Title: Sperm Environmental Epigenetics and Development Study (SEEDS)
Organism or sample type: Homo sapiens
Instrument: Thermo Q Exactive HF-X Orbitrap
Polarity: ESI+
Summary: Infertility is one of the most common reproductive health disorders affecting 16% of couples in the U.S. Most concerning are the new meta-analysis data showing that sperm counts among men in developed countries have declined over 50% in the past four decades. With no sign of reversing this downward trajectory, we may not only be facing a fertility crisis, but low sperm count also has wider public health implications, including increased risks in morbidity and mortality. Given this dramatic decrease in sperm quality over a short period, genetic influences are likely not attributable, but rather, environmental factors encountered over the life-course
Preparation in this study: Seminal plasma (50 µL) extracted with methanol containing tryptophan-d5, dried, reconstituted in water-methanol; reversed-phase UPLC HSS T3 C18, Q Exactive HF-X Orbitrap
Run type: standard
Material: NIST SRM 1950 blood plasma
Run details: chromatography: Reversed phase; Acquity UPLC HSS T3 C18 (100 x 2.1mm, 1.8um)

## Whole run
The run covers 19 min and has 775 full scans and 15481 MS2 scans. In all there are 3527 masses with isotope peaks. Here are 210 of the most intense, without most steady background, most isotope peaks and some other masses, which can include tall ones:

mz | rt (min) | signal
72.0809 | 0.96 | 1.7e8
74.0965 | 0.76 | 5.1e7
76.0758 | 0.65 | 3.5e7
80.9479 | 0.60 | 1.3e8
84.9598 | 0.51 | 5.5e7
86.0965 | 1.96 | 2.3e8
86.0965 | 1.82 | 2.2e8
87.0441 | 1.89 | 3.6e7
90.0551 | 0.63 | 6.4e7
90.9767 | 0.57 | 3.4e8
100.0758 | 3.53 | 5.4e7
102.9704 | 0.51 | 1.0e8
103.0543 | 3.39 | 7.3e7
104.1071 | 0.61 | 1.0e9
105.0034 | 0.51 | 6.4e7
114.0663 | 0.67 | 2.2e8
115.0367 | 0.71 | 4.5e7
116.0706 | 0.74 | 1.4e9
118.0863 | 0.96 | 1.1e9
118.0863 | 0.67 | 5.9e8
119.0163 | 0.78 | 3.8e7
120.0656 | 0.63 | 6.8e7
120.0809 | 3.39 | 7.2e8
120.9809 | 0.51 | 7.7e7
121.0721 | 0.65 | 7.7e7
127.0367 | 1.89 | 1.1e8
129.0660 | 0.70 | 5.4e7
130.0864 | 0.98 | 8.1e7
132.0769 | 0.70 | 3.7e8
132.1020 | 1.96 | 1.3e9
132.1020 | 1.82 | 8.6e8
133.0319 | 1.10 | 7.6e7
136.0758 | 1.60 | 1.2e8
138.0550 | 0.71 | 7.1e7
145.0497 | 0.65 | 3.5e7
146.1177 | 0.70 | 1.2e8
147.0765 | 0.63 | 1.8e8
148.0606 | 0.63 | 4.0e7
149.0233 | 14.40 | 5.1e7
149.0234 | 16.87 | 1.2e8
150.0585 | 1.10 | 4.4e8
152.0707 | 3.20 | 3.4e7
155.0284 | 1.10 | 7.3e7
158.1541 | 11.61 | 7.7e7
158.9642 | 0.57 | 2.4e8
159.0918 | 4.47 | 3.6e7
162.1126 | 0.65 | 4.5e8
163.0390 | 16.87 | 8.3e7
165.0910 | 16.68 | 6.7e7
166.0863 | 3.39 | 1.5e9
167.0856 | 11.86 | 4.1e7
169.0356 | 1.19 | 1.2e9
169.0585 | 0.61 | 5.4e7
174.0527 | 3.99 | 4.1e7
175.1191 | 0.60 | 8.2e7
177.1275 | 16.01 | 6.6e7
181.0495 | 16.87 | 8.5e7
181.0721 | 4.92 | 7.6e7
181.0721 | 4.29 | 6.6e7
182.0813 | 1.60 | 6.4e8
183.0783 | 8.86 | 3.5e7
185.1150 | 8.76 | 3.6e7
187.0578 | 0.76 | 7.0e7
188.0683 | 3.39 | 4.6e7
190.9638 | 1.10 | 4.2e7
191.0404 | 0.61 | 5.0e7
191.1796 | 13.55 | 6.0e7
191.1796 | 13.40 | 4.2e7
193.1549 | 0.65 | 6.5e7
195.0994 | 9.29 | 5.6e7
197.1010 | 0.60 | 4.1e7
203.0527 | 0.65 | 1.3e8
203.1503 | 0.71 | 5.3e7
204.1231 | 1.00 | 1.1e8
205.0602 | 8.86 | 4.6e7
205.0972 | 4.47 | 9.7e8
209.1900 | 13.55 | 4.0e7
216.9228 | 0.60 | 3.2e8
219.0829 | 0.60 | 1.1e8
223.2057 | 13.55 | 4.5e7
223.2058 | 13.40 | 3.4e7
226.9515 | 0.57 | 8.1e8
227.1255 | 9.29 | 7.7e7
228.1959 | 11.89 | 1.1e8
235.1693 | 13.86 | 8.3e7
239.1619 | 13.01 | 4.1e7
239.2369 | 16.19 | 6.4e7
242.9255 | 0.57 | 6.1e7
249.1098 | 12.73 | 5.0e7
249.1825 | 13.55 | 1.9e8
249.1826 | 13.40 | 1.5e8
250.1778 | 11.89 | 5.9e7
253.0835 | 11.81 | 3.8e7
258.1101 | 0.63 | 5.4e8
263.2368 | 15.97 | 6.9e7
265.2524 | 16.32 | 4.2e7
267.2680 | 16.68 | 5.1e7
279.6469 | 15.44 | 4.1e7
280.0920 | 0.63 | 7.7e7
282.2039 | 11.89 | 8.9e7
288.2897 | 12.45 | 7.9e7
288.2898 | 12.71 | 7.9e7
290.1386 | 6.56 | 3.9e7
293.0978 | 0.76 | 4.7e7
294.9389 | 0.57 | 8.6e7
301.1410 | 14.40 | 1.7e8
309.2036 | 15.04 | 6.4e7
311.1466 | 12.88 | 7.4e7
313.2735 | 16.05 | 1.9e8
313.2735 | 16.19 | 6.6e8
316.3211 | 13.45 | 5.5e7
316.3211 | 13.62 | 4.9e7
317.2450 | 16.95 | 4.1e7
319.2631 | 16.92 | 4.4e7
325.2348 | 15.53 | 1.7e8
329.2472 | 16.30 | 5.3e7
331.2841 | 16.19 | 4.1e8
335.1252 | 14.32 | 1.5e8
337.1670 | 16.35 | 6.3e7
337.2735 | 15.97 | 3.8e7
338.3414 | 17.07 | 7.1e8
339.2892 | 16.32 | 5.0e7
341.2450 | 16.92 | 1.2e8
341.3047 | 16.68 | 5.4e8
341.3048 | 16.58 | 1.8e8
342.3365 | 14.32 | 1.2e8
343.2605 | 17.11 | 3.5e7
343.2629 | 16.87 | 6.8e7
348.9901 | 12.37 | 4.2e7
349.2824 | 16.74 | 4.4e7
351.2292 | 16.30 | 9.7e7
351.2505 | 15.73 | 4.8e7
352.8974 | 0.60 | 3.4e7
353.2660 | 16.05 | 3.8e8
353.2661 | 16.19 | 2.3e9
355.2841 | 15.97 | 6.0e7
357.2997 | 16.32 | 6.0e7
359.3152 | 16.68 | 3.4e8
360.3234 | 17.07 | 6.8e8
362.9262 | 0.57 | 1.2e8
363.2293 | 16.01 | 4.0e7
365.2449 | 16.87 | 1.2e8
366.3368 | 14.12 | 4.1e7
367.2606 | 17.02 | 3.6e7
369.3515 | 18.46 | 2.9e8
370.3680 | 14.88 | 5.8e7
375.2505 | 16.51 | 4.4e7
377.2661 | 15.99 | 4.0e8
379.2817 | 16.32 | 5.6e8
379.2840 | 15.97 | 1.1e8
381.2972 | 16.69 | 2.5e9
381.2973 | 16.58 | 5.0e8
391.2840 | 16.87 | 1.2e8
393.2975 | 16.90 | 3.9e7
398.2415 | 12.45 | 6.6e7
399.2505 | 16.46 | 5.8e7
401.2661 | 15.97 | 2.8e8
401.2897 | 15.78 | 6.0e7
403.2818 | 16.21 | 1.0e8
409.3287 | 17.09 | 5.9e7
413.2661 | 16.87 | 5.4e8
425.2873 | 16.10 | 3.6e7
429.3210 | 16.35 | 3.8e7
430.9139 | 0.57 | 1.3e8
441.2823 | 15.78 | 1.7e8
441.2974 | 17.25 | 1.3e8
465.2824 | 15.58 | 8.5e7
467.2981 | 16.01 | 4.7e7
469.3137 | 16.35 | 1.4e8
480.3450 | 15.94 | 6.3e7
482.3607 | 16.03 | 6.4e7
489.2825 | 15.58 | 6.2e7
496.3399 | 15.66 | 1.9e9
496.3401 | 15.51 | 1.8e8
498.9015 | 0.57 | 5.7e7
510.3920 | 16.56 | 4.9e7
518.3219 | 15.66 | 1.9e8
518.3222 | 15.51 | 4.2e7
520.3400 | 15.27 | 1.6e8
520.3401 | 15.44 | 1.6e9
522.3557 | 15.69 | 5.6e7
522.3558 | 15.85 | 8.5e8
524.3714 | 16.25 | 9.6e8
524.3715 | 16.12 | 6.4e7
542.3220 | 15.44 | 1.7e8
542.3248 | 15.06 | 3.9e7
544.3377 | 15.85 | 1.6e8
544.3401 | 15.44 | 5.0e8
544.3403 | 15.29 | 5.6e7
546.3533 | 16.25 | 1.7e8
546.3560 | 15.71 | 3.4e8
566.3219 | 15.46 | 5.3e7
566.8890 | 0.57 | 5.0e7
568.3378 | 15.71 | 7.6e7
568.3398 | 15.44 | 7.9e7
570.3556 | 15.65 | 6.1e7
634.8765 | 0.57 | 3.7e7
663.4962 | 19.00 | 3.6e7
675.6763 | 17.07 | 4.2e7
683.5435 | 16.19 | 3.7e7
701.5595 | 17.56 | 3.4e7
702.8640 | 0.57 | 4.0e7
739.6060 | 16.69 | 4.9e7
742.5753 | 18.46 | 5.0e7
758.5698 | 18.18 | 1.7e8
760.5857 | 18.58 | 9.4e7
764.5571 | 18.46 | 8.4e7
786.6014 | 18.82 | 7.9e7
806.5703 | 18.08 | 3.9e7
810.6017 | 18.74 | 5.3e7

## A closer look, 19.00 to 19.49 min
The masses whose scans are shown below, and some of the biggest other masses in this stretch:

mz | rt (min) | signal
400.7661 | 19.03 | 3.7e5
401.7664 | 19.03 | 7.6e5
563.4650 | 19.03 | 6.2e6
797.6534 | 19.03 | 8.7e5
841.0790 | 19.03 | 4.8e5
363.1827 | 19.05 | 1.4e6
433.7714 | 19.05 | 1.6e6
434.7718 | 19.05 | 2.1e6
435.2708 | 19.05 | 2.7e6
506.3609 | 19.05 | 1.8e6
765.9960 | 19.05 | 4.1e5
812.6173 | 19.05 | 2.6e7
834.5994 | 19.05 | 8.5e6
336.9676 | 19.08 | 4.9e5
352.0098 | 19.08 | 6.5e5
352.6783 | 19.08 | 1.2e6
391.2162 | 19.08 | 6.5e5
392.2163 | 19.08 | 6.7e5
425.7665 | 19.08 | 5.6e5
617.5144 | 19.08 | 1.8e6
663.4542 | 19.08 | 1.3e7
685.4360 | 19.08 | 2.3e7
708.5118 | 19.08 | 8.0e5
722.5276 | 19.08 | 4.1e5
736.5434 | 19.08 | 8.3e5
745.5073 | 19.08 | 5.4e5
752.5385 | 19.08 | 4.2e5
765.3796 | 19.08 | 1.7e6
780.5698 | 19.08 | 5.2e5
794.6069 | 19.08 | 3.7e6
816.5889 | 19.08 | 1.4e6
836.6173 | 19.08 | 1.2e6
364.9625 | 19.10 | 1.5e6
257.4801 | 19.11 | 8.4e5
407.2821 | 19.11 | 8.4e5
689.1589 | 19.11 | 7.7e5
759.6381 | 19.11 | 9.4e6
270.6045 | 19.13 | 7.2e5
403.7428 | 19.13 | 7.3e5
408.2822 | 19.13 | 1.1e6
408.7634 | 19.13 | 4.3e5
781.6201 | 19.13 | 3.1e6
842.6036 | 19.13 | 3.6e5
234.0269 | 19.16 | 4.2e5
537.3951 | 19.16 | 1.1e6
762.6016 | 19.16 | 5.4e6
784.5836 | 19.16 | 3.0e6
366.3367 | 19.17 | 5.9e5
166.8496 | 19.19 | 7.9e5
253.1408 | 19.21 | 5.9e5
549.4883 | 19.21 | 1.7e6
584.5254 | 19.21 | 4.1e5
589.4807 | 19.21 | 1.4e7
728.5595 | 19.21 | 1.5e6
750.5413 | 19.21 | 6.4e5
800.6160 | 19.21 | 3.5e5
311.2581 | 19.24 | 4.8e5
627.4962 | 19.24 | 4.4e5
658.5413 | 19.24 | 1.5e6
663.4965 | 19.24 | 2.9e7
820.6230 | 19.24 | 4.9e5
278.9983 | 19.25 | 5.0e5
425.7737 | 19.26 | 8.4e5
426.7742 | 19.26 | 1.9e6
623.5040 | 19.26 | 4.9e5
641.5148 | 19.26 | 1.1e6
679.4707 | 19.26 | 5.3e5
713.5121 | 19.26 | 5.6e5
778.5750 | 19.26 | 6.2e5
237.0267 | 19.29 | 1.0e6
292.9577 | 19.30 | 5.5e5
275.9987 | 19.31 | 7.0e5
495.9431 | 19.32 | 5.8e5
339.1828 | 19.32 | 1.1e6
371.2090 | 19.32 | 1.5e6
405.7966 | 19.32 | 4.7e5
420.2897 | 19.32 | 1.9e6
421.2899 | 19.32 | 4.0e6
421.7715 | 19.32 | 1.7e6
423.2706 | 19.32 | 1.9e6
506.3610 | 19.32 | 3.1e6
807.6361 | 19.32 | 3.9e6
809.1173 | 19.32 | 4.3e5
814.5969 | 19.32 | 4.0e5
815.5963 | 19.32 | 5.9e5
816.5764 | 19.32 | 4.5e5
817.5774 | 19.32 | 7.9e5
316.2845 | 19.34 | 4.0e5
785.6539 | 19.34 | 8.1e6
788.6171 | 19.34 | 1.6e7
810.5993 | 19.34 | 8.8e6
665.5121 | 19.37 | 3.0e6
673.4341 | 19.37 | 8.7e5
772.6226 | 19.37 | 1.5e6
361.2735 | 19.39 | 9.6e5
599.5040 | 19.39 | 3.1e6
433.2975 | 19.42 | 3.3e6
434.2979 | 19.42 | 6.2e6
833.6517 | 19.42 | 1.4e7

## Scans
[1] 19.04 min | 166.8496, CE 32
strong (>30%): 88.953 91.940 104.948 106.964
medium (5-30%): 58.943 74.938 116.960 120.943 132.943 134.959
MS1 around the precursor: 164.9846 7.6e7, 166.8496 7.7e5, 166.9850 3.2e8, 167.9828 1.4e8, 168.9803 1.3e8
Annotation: Reads as inorganic or metal-containing ion. Estimated probability 0.80. The spectrum may be mixed.

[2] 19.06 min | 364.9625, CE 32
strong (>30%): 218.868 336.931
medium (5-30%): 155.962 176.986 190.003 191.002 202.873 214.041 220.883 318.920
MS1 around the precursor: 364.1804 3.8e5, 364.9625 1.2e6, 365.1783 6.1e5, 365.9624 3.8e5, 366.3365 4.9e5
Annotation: Reads as inorganic or metal-containing ion. This scan alone may not settle the call. Estimated probability 0.78.

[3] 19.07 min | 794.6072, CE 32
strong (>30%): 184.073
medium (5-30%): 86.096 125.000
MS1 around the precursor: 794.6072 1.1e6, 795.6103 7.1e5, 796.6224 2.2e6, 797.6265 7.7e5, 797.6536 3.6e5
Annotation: Level 3: PC O-38:5 | C46H84NO7P | [M+H]+.
Peaks:
86.096 = C5H12N+
125.000 = C2H6O4P+
184.073 = C5H15NO4P+

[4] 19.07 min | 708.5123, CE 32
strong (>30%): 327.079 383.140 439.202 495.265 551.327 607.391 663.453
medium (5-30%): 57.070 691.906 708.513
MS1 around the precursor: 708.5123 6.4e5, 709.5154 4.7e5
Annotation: Neutral losses: C2H7N to 663.453. Low-mass fragments fit 57.070 C4H9+. Candidate ion formulas, none certain: C44H71NO4P+ 0.29.

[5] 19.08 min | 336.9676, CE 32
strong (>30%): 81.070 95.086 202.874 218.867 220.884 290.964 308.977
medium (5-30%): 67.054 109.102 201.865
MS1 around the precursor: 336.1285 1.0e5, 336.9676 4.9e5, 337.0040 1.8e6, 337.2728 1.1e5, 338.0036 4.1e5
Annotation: Reads as inorganic or metal-containing ion. Estimated probability 0.80. The spectrum may be mixed.

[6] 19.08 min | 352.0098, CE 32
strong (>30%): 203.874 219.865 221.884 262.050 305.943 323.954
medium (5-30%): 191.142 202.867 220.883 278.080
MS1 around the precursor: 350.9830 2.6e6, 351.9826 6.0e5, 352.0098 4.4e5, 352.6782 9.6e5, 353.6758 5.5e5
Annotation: Reads as inorganic or metal-containing ion. Estimated probability 0.80. The spectrum may be mixed.

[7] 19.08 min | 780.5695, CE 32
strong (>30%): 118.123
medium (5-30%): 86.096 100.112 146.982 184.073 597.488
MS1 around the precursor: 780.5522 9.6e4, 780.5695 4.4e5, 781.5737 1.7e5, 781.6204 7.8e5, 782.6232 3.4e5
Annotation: Best ion formula, uncertain: C43H84KNO6P+. This ion alone may not settle the call. Estimated probability 0.80.
Peaks:
86.096 = C5H12N+
100.112 = C6H14N+
118.123 = C6H16NO+

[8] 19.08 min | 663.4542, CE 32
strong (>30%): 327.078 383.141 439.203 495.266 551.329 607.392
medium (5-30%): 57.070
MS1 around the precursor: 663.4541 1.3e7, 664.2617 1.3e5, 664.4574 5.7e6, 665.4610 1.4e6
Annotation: Composition C42H64O4P+; not identified further. Estimated probability 1.00. Class: Organic phosphoric acids and derivatives.
Peaks:
57.070 = C4H9+
327.078 = C18H16O4P+
383.141 = C22H24O4P+
439.203 = C26H32O4P+
495.266 = C30H40O4P+ loss of C12H24
551.329 = C34H48O4P+ loss of C8H16
607.392 = C38H56O4P+ loss of C4H8

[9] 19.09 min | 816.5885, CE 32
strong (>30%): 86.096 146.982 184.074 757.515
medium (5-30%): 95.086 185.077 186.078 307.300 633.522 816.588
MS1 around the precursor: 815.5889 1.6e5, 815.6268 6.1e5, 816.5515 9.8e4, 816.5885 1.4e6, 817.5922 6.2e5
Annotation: Appears at about the same time as scan 3, and the two masses fit one molecule, C46H84NO7P, as [M+H]+ there and [M+Na]+ here. That would make the ion C46H84NNaO7P+.
Peaks:
86.096 = C5H12N+
95.086 = C7H11+
146.982 = C2H5NaO4P+
307.300 = C21H39O+
757.515 = C43H75NaO7P+ loss of C3H9N
816.588 = C46H84NNaO7P+ (precursor)

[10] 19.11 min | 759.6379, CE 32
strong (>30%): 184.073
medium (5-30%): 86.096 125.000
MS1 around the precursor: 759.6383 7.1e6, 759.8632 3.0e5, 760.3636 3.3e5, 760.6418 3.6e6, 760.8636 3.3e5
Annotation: Fragments are those of a sphingomyelin. Mass fits SM 38:1;O2, C43H87N2O6P, as [M+H]+.
Peaks:
86.096 = C5H12N+
125.000 = C2H6O4P+
184.073 = C5H15NO4P+

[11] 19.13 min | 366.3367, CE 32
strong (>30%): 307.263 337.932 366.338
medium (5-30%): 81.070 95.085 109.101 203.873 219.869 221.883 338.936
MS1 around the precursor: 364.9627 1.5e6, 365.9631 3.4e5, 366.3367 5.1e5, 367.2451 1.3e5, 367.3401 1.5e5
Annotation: C23H44NO2+; most likely C23H44NO2 as [M]+. No structure assigned. Estimated probability 0.94.
Peaks:
81.070 = C6H9+
95.085 = C7H11+
109.101 = C8H13+
307.263 = C20H35O2+ loss of C3H9N
366.338 = C23H44NO2+ (precursor)

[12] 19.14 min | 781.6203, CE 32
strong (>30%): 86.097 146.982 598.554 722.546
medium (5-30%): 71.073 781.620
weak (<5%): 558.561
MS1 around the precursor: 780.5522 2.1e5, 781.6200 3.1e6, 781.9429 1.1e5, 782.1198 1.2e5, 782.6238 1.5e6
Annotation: Elutes with scan 10, and the two masses fit one molecule, C43H87N2O6P, as [M+H]+ there and [M+Na]+ here. So this ion is probably C43H87N2NaO6P+.
Peaks:
86.097 = C5H12N+
146.982 = C2H5NaO4P+
598.554 = C38H73NNaO2+ loss of C5H14NO4P
722.546 = C40H78NNaO6P+ loss of C3H9N
781.620 = C43H87N2NaO6P+ (precursor)

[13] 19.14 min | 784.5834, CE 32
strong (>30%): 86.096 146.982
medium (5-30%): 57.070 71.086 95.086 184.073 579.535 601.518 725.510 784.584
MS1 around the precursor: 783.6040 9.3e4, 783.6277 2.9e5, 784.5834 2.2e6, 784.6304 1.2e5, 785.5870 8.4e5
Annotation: Tentative: PC 34:0 (C42H84NO8P, [M+Na]+).
Peaks:
71.086 = C5H11+
86.096 = C5H12N+
95.086 = C7H11+
146.982 = C2H5NaO4P+
725.510 = C39H75NaO8P+ loss of C3H9N
784.584 = C42H84NNaO8P+ (precursor)

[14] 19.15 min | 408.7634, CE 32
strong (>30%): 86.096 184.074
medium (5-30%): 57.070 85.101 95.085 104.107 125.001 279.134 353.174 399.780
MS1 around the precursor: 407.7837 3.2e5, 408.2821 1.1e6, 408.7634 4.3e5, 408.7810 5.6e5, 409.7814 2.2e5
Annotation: Low-mass fragments fit 104.107 C5H14NO+, 95.085 C7H11+, 86.096 C5H12N+, 57.070 C4H9+. Often a marker: 104.107 (choline); isomers are possible. The spectrum may be mixed.

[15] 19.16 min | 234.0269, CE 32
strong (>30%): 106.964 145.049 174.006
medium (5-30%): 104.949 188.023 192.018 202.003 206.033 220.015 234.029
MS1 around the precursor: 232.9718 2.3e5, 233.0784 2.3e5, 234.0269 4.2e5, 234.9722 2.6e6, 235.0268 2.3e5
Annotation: Neutral losses: CO to 206.033, C2H2O to 192.018, CH2O2 to 188.023, C2H4O2 to 174.006.

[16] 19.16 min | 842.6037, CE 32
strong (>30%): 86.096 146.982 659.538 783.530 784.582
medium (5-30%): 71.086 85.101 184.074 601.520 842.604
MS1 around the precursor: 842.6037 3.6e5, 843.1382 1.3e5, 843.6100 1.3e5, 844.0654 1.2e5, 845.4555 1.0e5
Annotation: C48H86NNaO7P+; most likely C48H86NO7P as [M+Na]+. No structure assigned. Estimated probability 0.87. Class: Glycerophospholipids.
Peaks:
71.086 = C5H11+
85.101 = C6H13+
86.096 = C5H12N+
146.982 = C2H5NaO4P+
601.520 = C39H69O4+
783.530 = C45H77NaO7P+ loss of C3H9N
842.604 = C48H86NNaO7P+ (precursor)

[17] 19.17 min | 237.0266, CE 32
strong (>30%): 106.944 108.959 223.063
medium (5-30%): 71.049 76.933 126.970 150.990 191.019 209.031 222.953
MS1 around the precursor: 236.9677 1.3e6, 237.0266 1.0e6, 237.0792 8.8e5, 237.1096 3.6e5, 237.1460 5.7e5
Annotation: Low-mass fragments fit 71.049 C4H7O+. The spectrum may be mixed.

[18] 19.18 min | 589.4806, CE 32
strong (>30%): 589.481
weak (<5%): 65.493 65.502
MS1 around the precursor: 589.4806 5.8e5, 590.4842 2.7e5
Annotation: Composition C35H66NaO5+; not identified further. This ion alone may not settle the call.

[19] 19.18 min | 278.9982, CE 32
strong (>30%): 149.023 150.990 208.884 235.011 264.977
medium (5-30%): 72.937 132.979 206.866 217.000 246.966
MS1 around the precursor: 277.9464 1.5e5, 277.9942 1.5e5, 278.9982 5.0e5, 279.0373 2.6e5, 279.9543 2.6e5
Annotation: Reads as inorganic or metal-containing ion. Estimated probability 0.80. The spectrum may be mixed.

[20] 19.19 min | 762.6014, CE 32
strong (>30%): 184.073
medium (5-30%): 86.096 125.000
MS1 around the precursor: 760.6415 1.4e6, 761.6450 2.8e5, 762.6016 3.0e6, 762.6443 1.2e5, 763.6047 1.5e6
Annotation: Appears at about the same time as scan 13, and together they fit one molecule, C42H84NO8P, as [M+Na]+ there and [M+H]+ here. Fragments are those of a phosphatidylcholine. Mass fits PC 34:0, C42H84NO8P, as [M+H]+.
Peaks:
86.096 = C5H12N+
125.000 = C2H6O4P+
184.073 = C5H15NO4P+

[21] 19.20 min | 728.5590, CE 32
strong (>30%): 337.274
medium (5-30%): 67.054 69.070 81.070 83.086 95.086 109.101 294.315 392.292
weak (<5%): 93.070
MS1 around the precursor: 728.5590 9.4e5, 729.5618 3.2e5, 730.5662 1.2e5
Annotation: Composition C41H79NO7P+; not identified further. Estimated probability 1.00. Class: Glycerophospholipids.
Peaks:
67.054 = C5H7+
69.070 = C5H9+
81.070 = C6H9+
83.086 = C6H11+
93.070 = C7H9+
95.086 = C7H11+
109.101 = C8H13+
294.315 = C20H40N+
337.274 = C21H37O3+
392.292 = C20H43NO4P+

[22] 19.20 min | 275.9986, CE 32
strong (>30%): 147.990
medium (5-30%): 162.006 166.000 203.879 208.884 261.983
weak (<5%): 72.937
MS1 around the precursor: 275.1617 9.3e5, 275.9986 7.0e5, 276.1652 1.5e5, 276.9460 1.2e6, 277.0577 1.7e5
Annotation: Reads as inorganic or metal-containing ion. Estimated probability 0.80.

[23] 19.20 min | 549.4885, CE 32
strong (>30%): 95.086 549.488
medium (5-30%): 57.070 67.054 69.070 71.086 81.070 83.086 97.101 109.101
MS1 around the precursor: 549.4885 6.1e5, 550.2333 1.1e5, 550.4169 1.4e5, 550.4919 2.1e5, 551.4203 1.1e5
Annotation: Composition C35H65O4+; not identified further. Estimated probability 1.00. Class: Glycerolipids.
Peaks:
57.070 = C4H9+
67.054 = C5H7+
69.070 = C5H9+
71.086 = C5H11+
81.070 = C6H9+
83.086 = C6H11+
95.086 = C7H11+
97.101 = C7H13+
109.101 = C8H13+
549.488 = C35H65O4+ (precursor)

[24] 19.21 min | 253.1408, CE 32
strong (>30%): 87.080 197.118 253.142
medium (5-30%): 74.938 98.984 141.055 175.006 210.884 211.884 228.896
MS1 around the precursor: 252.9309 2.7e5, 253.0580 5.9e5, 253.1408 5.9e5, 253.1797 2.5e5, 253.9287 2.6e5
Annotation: Low-mass fragments fit 87.080 C5H11O+. The spectrum may be mixed.

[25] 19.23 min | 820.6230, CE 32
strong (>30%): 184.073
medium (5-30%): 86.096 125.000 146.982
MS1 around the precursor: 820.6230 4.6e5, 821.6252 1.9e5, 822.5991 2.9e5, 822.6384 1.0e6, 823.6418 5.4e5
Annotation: C48H87NO7P+; most likely C48H86NO7P as [M+H]+. No structure assigned. Estimated probability 0.91. Class: Glycerophospholipids.
Peaks:
86.096 = C5H12N+
125.000 = C2H6O4P+
184.073 = C5H15NO4P+

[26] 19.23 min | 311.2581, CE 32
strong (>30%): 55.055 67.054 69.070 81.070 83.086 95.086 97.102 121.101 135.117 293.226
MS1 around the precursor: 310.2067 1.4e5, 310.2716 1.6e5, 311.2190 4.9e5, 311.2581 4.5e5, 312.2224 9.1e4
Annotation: Composition C19H35O3+; not identified further. Estimated probability 1.00. Class: Glycerolipids. May be an in-source fragment.
Peaks:
55.055 = C4H7+
67.054 = C5H7+
69.070 = C5H9+
81.070 = C6H9+
83.086 = C6H11+
95.086 = C7H11+
97.102 = C7H13+
121.101 = C9H13+ loss of C10H22O3
135.117 = C10H15+ loss of C9H20O3

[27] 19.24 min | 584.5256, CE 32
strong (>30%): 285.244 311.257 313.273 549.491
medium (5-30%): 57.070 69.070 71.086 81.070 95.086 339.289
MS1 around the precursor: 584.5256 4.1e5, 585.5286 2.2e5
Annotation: Level 3: DG 32:1 | C35H66O5 | [M+NH4]+.
Peaks:
57.070 = C4H9+
69.070 = C5H9+
71.086 = C5H11+
81.070 = C6H9+
95.086 = C7H11+
311.257 = C19H35O3+
313.273 = C19H37O3+
339.289 = C21H39O3+

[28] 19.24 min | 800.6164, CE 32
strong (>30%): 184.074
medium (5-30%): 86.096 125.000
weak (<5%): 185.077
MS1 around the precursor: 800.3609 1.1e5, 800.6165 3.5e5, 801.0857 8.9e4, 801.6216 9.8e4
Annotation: Composition C45H87NO8P+; not identified further. Estimated probability 1.00. Class: Glycerophospholipids.
Peaks:
86.096 = C5H12N+
125.000 = C2H6O4P+
184.074 = C5H15NO4P+

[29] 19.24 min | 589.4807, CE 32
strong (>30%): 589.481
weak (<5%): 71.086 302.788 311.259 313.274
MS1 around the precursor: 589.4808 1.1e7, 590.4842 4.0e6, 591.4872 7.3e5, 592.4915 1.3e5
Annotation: Elutes with scan 27, and the two masses fit one molecule, C35H66O5, as [M+NH4]+ there and [M+Na]+ here. The ion is then C35H66NaO5+.
Peaks:
71.086 = C5H11+
311.259 = C19H35O3+
313.274 = C19H37O3+
589.481 = C35H66NaO5+ (precursor)

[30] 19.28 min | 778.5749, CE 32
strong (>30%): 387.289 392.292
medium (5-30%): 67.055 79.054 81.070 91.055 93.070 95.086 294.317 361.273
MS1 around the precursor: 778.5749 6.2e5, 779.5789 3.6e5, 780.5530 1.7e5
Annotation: Composition C45H81NO7P+; not identified further. Estimated probability 1.00. Class: Glycerophospholipids.
Peaks:
67.055 = C5H7+
79.054 = C6H7+
81.070 = C6H9+
91.055 = C7H7+
93.070 = C7H9+
95.086 = C7H11+
294.317 = C20H40N+
361.273 = C23H37O3+
387.289 = C25H39O3+
392.292 = C20H43NO4P+

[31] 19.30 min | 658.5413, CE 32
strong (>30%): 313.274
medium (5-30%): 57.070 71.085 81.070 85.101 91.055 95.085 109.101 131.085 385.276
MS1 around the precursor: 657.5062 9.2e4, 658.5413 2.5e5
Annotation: C41H72NO5+; most likely C41H68O5 as [M+NH4]+. No structure assigned. Estimated probability 1.00.
Peaks:
57.070 = C4H9+
71.085 = C5H11+
81.070 = C6H9+
85.101 = C6H13+
91.055 = C7H7+
95.085 = C7H11+
109.101 = C8H13+
131.085 = C10H11+
313.274 = C19H37O3+

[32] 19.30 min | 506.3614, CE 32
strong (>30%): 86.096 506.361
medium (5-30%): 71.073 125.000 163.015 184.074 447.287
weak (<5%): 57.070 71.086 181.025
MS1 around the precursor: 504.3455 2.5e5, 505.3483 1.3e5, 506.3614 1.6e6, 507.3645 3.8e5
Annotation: Composition C26H53NO6P+; not identified further. Estimated probability 1.00.
Peaks:
57.070 = C4H9+
71.086 = C5H11+
86.096 = C5H12N+
125.000 = C2H6O4P+
163.015 = C5H8O4P+
181.025 = C5H10O5P+
184.074 = C5H15NO4P+
447.287 = C23H44O6P+ loss of C3H9N
506.361 = C26H53NO6P+ (precursor)

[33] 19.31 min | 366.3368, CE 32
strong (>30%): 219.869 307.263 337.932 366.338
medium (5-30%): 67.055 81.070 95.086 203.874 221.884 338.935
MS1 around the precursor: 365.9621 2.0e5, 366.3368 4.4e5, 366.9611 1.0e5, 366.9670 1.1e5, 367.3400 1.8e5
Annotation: C23H44NO2+; most likely C23H44NO2 as [M]+. No structure assigned. Estimated probability 0.94.
Peaks:
67.055 = C5H7+
81.070 = C6H9+
95.086 = C7H11+
307.263 = C20H35O2+ loss of C3H9N
366.338 = C23H44NO2+ (precursor)

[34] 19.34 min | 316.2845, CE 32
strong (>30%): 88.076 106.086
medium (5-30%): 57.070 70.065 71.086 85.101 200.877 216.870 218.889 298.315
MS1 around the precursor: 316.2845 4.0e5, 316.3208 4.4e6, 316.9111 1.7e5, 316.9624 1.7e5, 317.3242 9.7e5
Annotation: Composition C18H38NO3+; not identified further. Estimated probability 1.00.
Possible structures for C18H37NO3 [M+H]+ (probability):
N,N-bis(2-hydroxyethyl)tetradecanamide, CCCCCCCCCCCCCC(=O)N(CCO)CCO (0.25)
none of these (0.75)
Peaks:
57.070 = C4H9+
70.065 = C4H8N+
71.086 = C5H11+
85.101 = C6H13+
88.076 = C4H10NO+
106.086 = C4H12NO2+

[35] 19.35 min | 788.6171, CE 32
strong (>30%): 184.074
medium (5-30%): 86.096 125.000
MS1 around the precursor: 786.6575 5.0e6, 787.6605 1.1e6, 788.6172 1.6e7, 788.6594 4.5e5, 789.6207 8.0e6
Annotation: PC 36:1, C44H86NO8P, [M+H]+; phosphatidylcholine by its class-specific fragments.
Peaks:
86.096 = C5H12N+
125.000 = C2H6O4P+
184.074 = C5H15NO4P+

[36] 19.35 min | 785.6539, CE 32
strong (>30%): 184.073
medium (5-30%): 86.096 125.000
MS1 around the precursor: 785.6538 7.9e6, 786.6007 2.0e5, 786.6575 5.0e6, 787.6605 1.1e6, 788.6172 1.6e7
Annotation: [M+H]+ of SM 40:2;O2, C45H89N2O6P (rule-based lipid annotation).
Peaks:
86.096 = C5H12N+
125.000 = C2H6O4P+
184.073 = C5H15NO4P+

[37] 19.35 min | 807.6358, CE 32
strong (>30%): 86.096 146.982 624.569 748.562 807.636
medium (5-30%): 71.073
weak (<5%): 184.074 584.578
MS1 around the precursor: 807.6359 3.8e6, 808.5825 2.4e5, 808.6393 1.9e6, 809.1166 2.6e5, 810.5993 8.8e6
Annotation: Comes out with scan 36, and the two masses fit one molecule, C45H89N2O6P, as [M+H]+ there and [M+Na]+ here. Lipid SM 40:2;O2 (C45H89N2O6P, [M+Na]+); chains and positions are not fixed. Estimated probability 0.93.
Peaks:
86.096 = C5H12N+
146.982 = C2H5NaO4P+
584.578 = C40H74NO+
624.569 = C40H75NNaO2+ loss of C5H14NO4P
748.562 = C42H80NNaO6P+ loss of C3H9N
807.636 = C45H89N2NaO6P+ (precursor)

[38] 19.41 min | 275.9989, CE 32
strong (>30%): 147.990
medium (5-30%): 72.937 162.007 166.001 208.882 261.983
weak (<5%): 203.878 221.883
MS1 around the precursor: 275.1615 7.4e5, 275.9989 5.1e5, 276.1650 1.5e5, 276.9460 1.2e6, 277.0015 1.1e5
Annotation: Reads as inorganic or metal-containing ion. Estimated probability 0.80.

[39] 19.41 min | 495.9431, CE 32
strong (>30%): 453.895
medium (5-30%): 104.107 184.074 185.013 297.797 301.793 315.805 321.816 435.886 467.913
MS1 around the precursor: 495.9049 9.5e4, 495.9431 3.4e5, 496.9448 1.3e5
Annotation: Reads as inorganic or metal-containing ion. Estimated probability 0.80.

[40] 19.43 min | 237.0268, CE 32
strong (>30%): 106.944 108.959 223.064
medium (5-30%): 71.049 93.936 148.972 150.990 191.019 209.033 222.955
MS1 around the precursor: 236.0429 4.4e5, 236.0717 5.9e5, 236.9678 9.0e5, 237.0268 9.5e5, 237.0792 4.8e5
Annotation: Low-mass fragments fit 71.049 C4H7O+. The spectrum may be mixed.

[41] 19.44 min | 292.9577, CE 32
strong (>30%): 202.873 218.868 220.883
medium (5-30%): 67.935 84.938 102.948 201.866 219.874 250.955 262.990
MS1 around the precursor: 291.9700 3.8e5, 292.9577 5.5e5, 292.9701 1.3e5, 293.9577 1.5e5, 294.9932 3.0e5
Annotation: Reads as inorganic or metal-containing ion. Estimated probability 0.80.

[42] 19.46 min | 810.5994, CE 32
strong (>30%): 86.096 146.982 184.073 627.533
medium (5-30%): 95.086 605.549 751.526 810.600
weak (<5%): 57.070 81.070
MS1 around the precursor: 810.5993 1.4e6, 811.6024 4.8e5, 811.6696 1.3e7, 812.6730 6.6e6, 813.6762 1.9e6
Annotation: Appears at about the same time as scan 35, and the two masses fit one molecule, C44H86NO8P, as [M+H]+ there and [M+Na]+ here. Going by this scan only: Composition C46H85NO8P+; not identified further. Estimated probability 0.97. Class: Glycerophospholipids. This scan alone may not settle the call.
Peaks:
57.070 = C4H9+
81.070 = C6H9+
86.096 = C5H12N+
95.086 = C7H11+
184.073 = C5H15NO4P+
605.549 = C39H73O4+
627.533 = C41H71O4+ loss of C5H14NO4P
751.526 = C43H76O8P+ loss of C3H9N
810.600 = C46H85NO8P+ (precursor)

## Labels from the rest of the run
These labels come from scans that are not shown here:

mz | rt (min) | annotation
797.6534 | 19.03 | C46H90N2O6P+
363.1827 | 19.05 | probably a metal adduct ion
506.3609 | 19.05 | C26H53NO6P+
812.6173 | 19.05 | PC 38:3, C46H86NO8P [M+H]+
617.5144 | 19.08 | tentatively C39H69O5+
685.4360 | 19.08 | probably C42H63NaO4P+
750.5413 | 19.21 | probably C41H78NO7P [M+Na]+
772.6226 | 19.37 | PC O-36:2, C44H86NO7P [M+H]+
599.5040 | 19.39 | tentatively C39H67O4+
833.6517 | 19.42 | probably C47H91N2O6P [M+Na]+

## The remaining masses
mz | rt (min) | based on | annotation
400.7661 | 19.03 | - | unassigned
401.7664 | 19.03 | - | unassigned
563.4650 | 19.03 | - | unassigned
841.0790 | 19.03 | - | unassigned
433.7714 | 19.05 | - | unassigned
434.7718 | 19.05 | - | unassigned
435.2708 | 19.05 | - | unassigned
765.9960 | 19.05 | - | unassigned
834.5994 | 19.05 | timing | probably [M+Na]+ of the molecule that gives 812.6173 (PC 38:3)
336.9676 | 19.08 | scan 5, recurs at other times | probably an inorganic or metal-containing ion (perhaps background, or a peak's tail)
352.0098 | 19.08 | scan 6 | probably an inorganic or metal-containing ion
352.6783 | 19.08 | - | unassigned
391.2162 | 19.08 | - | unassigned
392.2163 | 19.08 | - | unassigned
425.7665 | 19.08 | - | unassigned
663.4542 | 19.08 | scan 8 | C42H64O4P+
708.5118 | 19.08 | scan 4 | unassigned
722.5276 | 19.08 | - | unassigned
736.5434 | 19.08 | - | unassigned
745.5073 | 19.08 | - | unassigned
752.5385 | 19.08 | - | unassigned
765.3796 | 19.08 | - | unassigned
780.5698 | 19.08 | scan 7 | tentatively C43H84KNO6P+
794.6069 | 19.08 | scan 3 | PC O-38:5, C46H84NO7P [M+H]+
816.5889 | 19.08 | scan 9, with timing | probably [M+Na]+ of the molecule that gives 794.6069 (PC O-38:5)
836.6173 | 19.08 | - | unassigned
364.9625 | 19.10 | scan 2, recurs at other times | probably an inorganic or metal-containing ion (perhaps background, or a peak's tail)
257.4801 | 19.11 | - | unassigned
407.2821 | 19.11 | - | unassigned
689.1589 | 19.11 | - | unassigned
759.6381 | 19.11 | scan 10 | SM 38:1;O2, C43H87N2O6P [M+H]+
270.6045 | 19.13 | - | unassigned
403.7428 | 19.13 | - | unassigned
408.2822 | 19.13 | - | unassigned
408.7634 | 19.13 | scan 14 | unassigned
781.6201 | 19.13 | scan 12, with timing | probably [M+Na]+ of the molecule that gives 759.6381 (SM 38:1;O2)
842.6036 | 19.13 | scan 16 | probably C48H86NO7P [M+Na]+
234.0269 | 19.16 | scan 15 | unassigned
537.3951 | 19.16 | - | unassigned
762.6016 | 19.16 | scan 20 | PC 34:0, C42H84NO8P [M+H]+
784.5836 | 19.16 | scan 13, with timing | probably [M+Na]+ of the molecule that gives 762.6016 (PC 34:0)
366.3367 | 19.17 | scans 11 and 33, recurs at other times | probably C23H44NO2 [M]+ (perhaps background, or a peak's tail)
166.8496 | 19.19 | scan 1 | probably an inorganic or metal-containing ion
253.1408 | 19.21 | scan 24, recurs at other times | unassigned (perhaps background, or a peak's tail)
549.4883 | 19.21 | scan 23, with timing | probably [M+H-H2O]+ of the molecule that gives 584.5254 (DG 32:1)
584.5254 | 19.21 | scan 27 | DG 32:1, C35H66O5 [M+NH4]+
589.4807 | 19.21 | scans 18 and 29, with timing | probably [M+Na]+ of the molecule that gives 584.5254 (DG 32:1)
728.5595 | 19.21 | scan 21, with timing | probably [M+H]+ of the molecule that gives 750.5413 (C41H78NO7P)
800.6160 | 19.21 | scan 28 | C45H87NO8P+
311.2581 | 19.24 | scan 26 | C19H35O3+
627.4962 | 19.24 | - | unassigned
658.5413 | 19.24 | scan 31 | probably C41H68O5 [M+NH4]+
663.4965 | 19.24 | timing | probably [M+Na]+ of the molecule that gives 658.5413 (C41H68O5)
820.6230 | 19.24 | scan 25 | probably C48H86NO7P [M+H]+
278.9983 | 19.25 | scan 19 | probably an inorganic or metal-containing ion
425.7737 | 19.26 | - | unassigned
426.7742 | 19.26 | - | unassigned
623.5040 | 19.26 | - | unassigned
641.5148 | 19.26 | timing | probably [M+H]+ of the molecule that gives 658.5413 (C41H68O5)
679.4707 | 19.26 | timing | probably [M+K]+ of the molecule that gives 658.5413 (C41H68O5)
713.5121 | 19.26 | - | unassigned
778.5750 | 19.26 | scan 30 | C45H81NO7P+
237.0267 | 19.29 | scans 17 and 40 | unassigned
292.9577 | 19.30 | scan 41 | probably an inorganic or metal-containing ion
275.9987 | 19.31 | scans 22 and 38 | probably an inorganic or metal-containing ion
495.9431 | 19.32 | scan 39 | probably an inorganic or metal-containing ion
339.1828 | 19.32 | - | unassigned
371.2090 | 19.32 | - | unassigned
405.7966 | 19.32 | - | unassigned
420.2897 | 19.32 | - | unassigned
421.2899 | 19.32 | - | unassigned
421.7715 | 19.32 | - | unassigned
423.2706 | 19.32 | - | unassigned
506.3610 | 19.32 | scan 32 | C26H53NO6P+
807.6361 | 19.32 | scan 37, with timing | probably [M+Na]+ of the molecule that gives 785.6539 (SM 40:2;O2)
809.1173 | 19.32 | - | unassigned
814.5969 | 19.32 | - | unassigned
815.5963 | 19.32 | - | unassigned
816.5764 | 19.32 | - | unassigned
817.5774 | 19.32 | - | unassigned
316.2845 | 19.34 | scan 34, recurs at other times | C18H38NO3+ (perhaps background, or a peak's tail)
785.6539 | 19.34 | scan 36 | SM 40:2;O2, C45H89N2O6P [M+H]+
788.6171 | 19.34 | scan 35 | PC 36:1, C44H86NO8P [M+H]+
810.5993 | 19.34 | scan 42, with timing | probably C46H85NO8P+, though it may just be [M+Na]+ of the molecule that gives 788.6171 (PC 36:1)
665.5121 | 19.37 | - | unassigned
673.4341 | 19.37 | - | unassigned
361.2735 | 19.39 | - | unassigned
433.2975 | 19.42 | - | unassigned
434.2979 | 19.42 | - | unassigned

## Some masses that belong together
- At 19.05 min, 2 masses probably come from one molecule, PC 38:3 (C46H86NO8P): 812.6173 [M+H]+ and 834.5994 [M+Na]+.
- At 19.08 min, 2 masses probably come from one molecule, PC O-38:5 (C46H84NO7P): 794.6069 [M+H]+ and 816.5889 [M+Na]+.
- At 19.11 min, 2 masses probably come from one molecule, SM 38:1;O2 (C43H87N2O6P): 759.6381 [M+H]+ and 781.6201 [M+Na]+.
- At 19.16 min, 2 masses probably come from one molecule, PC 34:0 (C42H84NO8P): 762.6016 [M+H]+ and 784.5836 [M+Na]+.
- At 19.21 min, 3 masses probably come from one molecule, DG 32:1 (C35H66O5): 584.5254 [M+NH4]+, 589.4807 [M+Na]+ and 549.4883 [M+H-H2O]+.
- At 19.21 min, 2 masses probably come from one molecule, C41H78NO7P: 750.5413 [M+Na]+ and 728.5595 [M+H]+.
- At 19.24 min, 4 masses probably come from one molecule, C41H68O5: 658.5413 [M+NH4]+, 641.5148 [M+H]+, 663.4965 [M+Na]+ and 679.4707 [M+K]+.
- At 19.34 min, 2 masses probably come from one molecule, SM 40:2;O2 (C45H89N2O6P): 785.6539 [M+H]+ and 807.6361 [M+Na]+.